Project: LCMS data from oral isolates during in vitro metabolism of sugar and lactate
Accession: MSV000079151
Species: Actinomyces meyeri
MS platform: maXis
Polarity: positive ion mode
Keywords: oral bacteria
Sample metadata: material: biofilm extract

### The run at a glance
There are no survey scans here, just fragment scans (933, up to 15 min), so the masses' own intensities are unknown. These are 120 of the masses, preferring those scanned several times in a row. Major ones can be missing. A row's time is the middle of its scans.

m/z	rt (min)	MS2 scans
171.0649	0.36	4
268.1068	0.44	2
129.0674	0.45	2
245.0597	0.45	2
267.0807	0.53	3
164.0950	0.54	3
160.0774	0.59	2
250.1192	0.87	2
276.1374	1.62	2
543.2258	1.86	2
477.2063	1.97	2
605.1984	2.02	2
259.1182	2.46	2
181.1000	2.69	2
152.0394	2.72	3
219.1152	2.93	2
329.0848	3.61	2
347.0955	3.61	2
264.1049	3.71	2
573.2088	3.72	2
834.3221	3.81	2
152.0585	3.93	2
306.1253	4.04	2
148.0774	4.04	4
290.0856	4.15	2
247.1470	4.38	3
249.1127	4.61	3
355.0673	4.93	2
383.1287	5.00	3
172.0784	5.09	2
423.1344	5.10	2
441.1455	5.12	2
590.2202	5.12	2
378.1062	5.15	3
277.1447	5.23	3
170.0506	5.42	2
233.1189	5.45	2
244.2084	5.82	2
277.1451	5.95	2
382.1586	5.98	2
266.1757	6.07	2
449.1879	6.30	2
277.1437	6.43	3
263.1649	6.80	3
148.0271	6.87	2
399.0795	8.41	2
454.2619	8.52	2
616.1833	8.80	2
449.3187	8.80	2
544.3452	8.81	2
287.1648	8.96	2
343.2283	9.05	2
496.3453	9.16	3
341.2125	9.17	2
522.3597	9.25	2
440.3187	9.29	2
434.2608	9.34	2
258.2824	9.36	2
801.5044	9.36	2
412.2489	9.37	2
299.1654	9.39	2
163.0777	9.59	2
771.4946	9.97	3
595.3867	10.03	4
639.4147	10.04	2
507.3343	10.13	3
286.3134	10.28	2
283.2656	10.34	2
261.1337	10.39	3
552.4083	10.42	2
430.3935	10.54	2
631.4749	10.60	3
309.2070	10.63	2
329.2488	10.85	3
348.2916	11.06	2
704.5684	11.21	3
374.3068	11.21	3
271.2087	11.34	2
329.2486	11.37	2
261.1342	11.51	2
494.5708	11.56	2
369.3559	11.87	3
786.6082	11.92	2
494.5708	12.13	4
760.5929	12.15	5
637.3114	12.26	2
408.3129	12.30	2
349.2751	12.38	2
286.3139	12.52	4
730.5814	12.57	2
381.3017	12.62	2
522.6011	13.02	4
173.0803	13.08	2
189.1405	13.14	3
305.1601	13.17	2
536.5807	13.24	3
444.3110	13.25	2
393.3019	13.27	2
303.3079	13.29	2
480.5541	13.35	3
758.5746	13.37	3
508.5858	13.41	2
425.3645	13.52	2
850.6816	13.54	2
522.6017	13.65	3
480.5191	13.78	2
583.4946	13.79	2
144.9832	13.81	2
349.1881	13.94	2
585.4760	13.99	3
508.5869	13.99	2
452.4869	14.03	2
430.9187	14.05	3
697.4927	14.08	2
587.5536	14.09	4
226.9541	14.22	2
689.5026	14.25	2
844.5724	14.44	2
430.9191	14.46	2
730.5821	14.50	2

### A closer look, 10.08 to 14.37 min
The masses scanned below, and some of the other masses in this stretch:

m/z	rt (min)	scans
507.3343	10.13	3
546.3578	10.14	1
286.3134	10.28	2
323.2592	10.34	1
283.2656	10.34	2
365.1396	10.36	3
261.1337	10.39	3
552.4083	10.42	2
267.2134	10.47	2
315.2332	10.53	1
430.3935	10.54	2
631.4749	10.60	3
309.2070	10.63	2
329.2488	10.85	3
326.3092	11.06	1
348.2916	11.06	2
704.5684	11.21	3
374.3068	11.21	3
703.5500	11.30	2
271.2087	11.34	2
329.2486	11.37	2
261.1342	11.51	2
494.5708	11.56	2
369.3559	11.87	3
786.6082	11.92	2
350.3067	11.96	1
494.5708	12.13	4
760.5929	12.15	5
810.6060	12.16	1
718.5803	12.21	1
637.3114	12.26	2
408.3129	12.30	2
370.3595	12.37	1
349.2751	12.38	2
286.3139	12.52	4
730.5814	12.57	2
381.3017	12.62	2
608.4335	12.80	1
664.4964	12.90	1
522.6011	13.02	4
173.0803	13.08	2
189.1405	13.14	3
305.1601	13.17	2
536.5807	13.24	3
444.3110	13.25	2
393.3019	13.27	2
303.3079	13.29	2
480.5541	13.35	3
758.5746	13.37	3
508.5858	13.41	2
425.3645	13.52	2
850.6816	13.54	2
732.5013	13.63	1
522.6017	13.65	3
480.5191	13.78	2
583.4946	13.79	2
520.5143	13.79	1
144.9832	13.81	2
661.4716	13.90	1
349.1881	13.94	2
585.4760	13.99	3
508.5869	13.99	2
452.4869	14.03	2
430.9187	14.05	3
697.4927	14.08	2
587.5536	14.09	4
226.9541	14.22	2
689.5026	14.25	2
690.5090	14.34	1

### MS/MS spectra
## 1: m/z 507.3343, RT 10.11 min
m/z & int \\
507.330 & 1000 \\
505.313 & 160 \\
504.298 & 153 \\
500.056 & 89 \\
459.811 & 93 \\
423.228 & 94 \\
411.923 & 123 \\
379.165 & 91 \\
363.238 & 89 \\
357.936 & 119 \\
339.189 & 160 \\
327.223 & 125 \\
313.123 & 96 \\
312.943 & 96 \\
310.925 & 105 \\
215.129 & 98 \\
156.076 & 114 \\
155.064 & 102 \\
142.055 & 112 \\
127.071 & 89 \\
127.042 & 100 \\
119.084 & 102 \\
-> Best ion formula, uncertain: C29H47O7+. A better scan would help confirm this.

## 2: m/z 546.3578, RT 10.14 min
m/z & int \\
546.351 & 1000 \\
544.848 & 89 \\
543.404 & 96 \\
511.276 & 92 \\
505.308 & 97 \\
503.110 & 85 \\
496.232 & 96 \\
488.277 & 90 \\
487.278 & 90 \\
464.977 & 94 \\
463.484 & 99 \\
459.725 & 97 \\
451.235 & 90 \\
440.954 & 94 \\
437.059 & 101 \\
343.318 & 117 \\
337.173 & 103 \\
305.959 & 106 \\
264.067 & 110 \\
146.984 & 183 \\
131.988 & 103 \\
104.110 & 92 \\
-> Ion formula C26H54NNaO7P+; adduct and structure open. A better scan would help confirm this.

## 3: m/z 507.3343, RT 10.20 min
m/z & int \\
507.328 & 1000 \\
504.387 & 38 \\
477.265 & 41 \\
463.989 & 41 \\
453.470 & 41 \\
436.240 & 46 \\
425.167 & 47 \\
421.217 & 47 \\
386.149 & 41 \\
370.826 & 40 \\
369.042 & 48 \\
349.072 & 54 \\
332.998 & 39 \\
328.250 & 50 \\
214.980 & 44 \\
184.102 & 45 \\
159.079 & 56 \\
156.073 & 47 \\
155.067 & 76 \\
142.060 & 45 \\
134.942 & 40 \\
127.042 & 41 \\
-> Best ion formula, uncertain: C29H47O7+. A better scan would help confirm this.

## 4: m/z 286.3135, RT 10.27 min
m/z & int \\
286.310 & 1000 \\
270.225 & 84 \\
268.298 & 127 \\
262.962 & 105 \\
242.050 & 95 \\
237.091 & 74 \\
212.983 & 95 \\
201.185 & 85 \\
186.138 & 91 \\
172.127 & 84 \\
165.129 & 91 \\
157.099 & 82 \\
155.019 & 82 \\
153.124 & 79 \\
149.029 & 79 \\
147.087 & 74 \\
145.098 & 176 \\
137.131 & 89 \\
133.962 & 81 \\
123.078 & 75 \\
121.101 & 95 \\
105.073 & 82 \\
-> Best ion formula, uncertain: C18H40NO+. A better scan would help confirm this.

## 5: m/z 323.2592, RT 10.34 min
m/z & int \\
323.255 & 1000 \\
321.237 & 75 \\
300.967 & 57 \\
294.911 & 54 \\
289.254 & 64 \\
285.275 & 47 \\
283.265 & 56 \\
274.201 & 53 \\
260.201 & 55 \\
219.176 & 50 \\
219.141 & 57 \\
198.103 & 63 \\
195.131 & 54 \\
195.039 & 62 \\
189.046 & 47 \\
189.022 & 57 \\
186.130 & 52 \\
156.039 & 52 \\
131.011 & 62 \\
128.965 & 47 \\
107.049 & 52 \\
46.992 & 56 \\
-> Best ion formula, uncertain: C20H35O3+. A better scan would help confirm this.

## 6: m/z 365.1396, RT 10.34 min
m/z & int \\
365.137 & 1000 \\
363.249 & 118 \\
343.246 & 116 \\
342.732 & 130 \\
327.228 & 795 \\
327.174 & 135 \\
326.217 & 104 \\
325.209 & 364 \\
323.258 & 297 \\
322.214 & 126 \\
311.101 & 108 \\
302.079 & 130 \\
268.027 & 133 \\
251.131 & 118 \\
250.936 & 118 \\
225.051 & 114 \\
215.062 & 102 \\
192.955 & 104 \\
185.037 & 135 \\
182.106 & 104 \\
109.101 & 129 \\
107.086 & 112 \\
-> By mass alone: 109.101 C8H13+, 107.086 C8H11+. No formula scored well. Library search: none.

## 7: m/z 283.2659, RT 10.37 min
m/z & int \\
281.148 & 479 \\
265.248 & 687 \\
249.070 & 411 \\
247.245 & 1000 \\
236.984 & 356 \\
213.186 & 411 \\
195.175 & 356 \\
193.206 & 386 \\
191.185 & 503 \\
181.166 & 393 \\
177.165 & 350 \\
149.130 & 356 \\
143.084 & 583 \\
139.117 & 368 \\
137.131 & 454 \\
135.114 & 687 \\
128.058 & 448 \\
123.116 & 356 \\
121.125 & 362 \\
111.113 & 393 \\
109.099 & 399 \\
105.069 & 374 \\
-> Best ion formula, uncertain: C18H35O2+. A better scan would help confirm this. Much of the strong signal is not assigned to this ion.

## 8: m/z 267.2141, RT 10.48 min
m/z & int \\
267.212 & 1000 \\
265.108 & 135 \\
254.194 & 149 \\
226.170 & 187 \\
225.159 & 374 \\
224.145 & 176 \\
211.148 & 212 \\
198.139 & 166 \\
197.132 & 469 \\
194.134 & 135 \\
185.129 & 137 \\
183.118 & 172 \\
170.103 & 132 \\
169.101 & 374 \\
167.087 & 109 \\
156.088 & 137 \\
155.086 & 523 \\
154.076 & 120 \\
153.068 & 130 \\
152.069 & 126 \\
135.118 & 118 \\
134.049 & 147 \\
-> Best ion formula, uncertain: C20H27+. A better scan would help confirm this. Estimated probability 0.76.
Assigned peaks: 135.118 C10H15+ | 153.068 C12H9+ | 155.086 C12H11+ | 167.087 C13H11+ | 169.101 C13H13+ loss of C7H14 | 183.118 C14H15+ loss of C6H12 | 197.132 C15H17+ loss of C5H10 | 211.148 C16H19+ loss of C4H8 | 267.212 C20H27+ (precursor)

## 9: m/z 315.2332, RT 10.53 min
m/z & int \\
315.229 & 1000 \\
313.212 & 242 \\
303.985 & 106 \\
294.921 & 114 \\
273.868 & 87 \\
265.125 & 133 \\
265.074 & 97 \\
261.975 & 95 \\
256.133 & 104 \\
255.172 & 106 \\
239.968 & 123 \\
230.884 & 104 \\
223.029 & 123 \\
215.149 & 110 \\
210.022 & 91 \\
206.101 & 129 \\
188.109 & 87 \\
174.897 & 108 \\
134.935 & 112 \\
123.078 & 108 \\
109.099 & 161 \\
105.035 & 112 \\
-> Best ion formula, uncertain: C21H31O2+. Much of the strong signal is not assigned to this ion.

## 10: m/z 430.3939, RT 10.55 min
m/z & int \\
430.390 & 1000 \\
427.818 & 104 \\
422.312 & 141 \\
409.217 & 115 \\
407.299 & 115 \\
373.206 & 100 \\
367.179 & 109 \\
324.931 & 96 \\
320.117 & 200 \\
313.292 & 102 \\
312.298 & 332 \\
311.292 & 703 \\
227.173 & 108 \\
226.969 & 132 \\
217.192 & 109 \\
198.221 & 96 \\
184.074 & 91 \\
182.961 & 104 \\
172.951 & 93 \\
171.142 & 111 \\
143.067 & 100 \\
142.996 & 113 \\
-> Best ion formula, uncertain: C25H52NO4+. A better scan would help confirm this.

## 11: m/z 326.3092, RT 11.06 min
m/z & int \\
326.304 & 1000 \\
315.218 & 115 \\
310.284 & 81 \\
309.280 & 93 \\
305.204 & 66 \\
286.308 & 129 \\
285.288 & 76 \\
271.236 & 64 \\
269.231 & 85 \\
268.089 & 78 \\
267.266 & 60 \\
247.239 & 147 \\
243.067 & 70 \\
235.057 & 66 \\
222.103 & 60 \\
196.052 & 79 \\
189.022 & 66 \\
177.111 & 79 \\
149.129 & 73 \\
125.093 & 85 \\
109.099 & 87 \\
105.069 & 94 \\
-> Best ion formula, uncertain: C20H40NO2+.

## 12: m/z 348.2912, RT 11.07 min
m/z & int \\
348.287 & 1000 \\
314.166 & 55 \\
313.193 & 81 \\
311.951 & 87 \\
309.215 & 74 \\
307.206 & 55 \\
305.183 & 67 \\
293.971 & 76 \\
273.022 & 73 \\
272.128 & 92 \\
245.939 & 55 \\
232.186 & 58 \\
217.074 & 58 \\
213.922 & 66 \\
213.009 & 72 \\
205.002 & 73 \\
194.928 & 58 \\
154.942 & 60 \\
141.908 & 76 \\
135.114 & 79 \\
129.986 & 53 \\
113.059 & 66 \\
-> Best ion formula, uncertain: C20H39NNaO2+. This ion alone may not settle the call.

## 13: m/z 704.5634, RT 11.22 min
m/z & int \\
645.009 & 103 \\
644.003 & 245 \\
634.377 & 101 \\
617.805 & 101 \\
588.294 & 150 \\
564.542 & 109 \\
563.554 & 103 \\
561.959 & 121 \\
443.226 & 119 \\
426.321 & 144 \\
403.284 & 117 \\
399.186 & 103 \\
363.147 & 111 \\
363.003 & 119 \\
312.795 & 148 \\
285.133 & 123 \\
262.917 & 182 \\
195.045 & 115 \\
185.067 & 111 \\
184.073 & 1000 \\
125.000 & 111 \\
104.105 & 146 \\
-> Lipid: PC O-31:1 (C39H78NO7P, [M+H]+).
Assigned peaks: 125.000 C2H6O4P+

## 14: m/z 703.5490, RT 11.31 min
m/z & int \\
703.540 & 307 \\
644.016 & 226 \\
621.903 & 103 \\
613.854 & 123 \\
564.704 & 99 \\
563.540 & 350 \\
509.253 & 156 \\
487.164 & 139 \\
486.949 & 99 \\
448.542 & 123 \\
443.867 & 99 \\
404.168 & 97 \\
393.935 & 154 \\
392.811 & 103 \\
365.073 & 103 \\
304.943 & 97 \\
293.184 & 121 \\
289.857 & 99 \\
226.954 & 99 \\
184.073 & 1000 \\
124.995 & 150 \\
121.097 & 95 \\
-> Ion C38H76N2O7P+, likely [M+H]+ of C38H75N2O7P; structure open. A better scan would help confirm this. Estimated probability 0.72.
Assigned peaks: 121.097 C4H13N2O2+ | 703.540 C38H76N2O7P+ (precursor)

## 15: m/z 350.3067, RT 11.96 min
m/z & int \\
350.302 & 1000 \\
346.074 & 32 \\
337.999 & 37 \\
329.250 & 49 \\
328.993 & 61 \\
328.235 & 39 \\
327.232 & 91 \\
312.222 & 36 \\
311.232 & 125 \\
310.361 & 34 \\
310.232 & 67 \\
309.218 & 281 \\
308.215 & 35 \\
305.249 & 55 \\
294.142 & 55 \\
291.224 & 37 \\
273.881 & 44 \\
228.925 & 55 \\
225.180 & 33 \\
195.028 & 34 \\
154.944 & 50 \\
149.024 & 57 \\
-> Best ion formula, uncertain: C20H41NNaO2+. This ion alone may not settle the call.

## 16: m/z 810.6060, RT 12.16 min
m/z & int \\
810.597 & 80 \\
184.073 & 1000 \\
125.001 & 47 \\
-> phosphatidylcholine; PC 38:4; C46H84NO8P; [M+H]+. Sum composition; the individual chains are not resolved.
Assigned peaks: 125.001 C2H6O4P+ | 810.597 C46H85NO8P+ (precursor)

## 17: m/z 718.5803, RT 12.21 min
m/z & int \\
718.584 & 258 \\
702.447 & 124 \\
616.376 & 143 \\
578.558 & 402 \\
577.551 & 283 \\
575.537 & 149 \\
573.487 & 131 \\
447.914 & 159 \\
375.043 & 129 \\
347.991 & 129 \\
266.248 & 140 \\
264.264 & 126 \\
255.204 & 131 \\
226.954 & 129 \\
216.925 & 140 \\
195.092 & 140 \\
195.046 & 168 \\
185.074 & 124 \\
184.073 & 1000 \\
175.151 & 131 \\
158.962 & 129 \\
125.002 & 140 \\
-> Level 3: PC O-32:1 | C40H80NO7P | [M+H]+. Only the total of carbons and double bonds is known.
Assigned peaks: 184.073 C5H15NO4P+ | 266.248 C17H32NO+ | 573.487 C37H65O4+ | 577.551 C38H73O3+

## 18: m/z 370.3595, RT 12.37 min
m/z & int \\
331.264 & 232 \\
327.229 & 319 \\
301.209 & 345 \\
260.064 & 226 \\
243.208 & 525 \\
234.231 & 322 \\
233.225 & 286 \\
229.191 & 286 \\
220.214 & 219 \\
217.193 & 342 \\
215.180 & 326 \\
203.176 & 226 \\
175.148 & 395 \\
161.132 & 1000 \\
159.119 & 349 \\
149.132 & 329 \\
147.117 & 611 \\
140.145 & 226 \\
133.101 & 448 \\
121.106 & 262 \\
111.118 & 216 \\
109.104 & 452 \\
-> By mass alone: 140.145 C9H18N+, 111.118 C8H15+. No formula scored well. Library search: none.

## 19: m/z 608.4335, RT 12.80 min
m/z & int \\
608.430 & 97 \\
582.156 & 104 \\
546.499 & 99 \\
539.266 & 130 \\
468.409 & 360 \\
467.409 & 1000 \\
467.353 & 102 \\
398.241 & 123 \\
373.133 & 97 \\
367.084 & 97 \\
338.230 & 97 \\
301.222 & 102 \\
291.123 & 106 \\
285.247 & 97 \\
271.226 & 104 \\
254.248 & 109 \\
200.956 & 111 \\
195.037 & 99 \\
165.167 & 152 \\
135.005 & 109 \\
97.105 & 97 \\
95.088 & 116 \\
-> Level 3: PE 26:0 | C31H62NO8P | [M+H]+.
Assigned peaks: 254.248 C16H32NO+ | 271.226 C16H31O3+ | 467.409 C29H55O4+ | 608.430 C31H63NO8P+ (precursor)

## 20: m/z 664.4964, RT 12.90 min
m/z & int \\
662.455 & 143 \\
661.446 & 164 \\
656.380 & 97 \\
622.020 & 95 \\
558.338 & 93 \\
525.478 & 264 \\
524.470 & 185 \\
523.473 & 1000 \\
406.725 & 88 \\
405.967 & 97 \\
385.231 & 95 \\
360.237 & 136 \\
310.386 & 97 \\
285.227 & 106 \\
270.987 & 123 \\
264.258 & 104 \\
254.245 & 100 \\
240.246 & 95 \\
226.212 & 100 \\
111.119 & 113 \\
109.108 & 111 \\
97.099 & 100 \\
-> Fragments are those of a phosphatidylethanolamine. Mass fits PE 30:0, C35H70NO8P, as [M+H]+. Sum composition; the individual chains are not resolved.
Assigned peaks: 97.099 C7H13+ | 254.245 C16H32NO+ | 385.231 C17H38O7P+ | 523.473 C33H63O4+ | 524.470 C32H62NO4+

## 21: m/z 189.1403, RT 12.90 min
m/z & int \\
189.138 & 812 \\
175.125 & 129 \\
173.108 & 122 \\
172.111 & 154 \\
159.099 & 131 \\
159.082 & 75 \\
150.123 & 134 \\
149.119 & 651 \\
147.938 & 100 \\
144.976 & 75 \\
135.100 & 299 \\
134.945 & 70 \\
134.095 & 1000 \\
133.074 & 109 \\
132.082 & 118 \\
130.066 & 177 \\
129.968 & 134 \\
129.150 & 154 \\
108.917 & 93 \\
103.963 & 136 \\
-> Ion formula C12H17N2+; adduct and structure open. Estimated probability 0.99.
Assigned peaks: 130.066 C9H8N+ loss of C3H9N | 132.082 C9H10N+ loss of C3H7N | 133.074 C8H9N2+ loss of C4H8 | 134.095 C9H12N+ loss of C3H5N | 172.111 C12H14N+ loss of NH3 | 173.108 C11H13N2+ loss of CH4 | 189.138 C12H17N2+ (precursor)

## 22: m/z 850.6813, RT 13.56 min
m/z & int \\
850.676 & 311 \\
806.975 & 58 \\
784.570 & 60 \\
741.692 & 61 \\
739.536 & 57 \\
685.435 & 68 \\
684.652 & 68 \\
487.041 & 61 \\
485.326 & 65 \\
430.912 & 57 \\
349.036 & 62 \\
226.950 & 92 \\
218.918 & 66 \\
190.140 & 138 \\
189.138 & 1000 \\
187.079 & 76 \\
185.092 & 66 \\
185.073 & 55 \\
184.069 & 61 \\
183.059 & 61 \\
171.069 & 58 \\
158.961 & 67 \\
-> Tentatively the lipid HexCer 42:1;O3 (C48H93NO9, [M+Na]+). This ion alone may not settle the call. Estimated probability 0.68.
Assigned peaks: 684.652 C42H86NO5+ | 741.692 C46H93O6+ | 850.676 C48H93NNaO9+ (precursor)

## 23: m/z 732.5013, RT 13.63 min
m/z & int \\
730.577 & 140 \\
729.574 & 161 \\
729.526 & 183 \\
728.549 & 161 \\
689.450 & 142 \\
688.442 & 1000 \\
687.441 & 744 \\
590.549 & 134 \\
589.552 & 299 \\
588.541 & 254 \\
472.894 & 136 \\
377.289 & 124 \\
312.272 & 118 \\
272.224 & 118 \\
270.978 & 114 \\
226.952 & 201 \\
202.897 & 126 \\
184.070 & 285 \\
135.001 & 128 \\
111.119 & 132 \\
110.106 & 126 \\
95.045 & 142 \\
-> Tentatively the lipid PC O-34:8 (C42H70NO7P, [M+H]+).

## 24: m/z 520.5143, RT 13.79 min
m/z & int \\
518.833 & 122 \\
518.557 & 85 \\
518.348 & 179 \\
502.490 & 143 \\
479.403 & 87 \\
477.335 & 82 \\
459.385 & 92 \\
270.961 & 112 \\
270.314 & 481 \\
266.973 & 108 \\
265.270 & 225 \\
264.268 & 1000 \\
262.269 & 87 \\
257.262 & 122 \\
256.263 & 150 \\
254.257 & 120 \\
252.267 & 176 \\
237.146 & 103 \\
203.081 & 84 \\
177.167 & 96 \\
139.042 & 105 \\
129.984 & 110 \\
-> Best ion formula, uncertain: C34H66NO2+. Estimated probability 0.74.
Assigned peaks: 252.267 C17H34N+ | 256.263 C16H34NO+ | 264.268 C18H34N+ | 270.314 C18H40N+

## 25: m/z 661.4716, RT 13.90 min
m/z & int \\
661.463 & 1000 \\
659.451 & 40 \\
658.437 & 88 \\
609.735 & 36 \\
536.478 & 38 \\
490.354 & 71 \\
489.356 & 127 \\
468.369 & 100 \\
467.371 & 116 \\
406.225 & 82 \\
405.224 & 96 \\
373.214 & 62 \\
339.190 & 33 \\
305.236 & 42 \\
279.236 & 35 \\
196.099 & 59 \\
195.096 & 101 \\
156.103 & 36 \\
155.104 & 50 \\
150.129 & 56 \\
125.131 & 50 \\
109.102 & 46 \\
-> By mass alone: 150.129 C10H16N+, 125.131 C9H17+, 109.102 C8H13+. No formula scored well. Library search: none.

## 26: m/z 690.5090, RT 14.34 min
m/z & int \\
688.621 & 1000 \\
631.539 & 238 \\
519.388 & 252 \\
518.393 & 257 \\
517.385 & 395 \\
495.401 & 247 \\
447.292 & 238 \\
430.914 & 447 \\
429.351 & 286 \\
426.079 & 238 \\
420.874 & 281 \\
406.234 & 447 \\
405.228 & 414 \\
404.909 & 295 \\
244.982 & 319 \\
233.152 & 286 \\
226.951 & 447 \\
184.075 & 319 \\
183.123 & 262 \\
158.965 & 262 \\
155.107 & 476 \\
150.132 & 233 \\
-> Best ion formula, uncertain: C37H73NO8P+.

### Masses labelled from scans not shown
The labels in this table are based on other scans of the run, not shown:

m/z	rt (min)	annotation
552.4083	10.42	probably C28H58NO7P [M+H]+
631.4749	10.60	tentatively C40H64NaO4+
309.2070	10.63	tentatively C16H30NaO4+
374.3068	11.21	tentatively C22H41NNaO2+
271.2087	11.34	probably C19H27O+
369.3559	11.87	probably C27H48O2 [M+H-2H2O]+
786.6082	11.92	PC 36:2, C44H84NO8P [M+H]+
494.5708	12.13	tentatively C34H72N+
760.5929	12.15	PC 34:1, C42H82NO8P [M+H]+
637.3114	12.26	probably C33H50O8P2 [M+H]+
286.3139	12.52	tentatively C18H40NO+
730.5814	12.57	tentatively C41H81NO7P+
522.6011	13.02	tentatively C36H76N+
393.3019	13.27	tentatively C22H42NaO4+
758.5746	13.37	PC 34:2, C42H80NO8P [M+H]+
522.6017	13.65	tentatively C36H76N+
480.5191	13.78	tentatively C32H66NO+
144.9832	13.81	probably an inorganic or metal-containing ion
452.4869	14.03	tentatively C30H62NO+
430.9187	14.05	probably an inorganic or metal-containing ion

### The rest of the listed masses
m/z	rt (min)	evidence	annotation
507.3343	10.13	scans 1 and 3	tentatively C29H47O7+
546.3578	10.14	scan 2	probably C26H54NNaO7P+
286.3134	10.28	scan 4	tentatively C18H40NO+
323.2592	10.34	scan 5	tentatively C20H35O3+
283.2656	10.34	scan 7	tentatively C18H35O2+ (the spectrum may be mixed)
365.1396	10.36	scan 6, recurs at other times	not assigned (perhaps background, or a peak's tail)
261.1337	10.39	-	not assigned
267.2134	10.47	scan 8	tentatively C20H27+
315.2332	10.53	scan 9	tentatively C21H31O2+ (the spectrum may be mixed)
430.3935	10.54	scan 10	tentatively C25H52NO4+
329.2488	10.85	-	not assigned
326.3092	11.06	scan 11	tentatively C20H40NO2+
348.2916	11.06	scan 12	tentatively C20H39NNaO2+
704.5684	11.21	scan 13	PC O-31:1, C39H78NO7P [M+H]+
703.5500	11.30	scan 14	probably C38H75N2O7P [M+H]+
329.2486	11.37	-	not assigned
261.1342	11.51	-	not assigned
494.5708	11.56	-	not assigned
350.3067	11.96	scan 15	tentatively C20H41NNaO2+
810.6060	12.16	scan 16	PC 38:4, C46H84NO8P [M+H]+
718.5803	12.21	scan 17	PC O-32:1, C40H80NO7P [M+H]+
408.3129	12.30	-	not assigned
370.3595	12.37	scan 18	not assigned
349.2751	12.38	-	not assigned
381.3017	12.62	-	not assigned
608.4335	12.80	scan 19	PE 26:0, C31H62NO8P [M+H]+
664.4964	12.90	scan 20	PE 30:0, C35H70NO8P [M+H]+
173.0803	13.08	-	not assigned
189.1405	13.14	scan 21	C12H17N2+
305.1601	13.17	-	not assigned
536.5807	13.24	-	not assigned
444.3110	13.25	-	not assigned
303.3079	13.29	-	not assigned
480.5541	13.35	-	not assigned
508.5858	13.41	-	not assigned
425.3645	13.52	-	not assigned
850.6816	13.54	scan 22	tentatively HexCer 42:1;O3, C48H93NO9 [M+Na]+
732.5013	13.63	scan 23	tentatively PC O-34:8, C42H70NO7P [M+H]+
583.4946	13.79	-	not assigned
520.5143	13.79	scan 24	tentatively C34H66NO2+
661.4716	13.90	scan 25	not assigned
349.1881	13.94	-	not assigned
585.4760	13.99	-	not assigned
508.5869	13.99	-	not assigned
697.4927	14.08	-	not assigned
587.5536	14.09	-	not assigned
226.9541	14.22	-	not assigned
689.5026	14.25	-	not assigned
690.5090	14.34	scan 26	tentatively C37H73NO8P+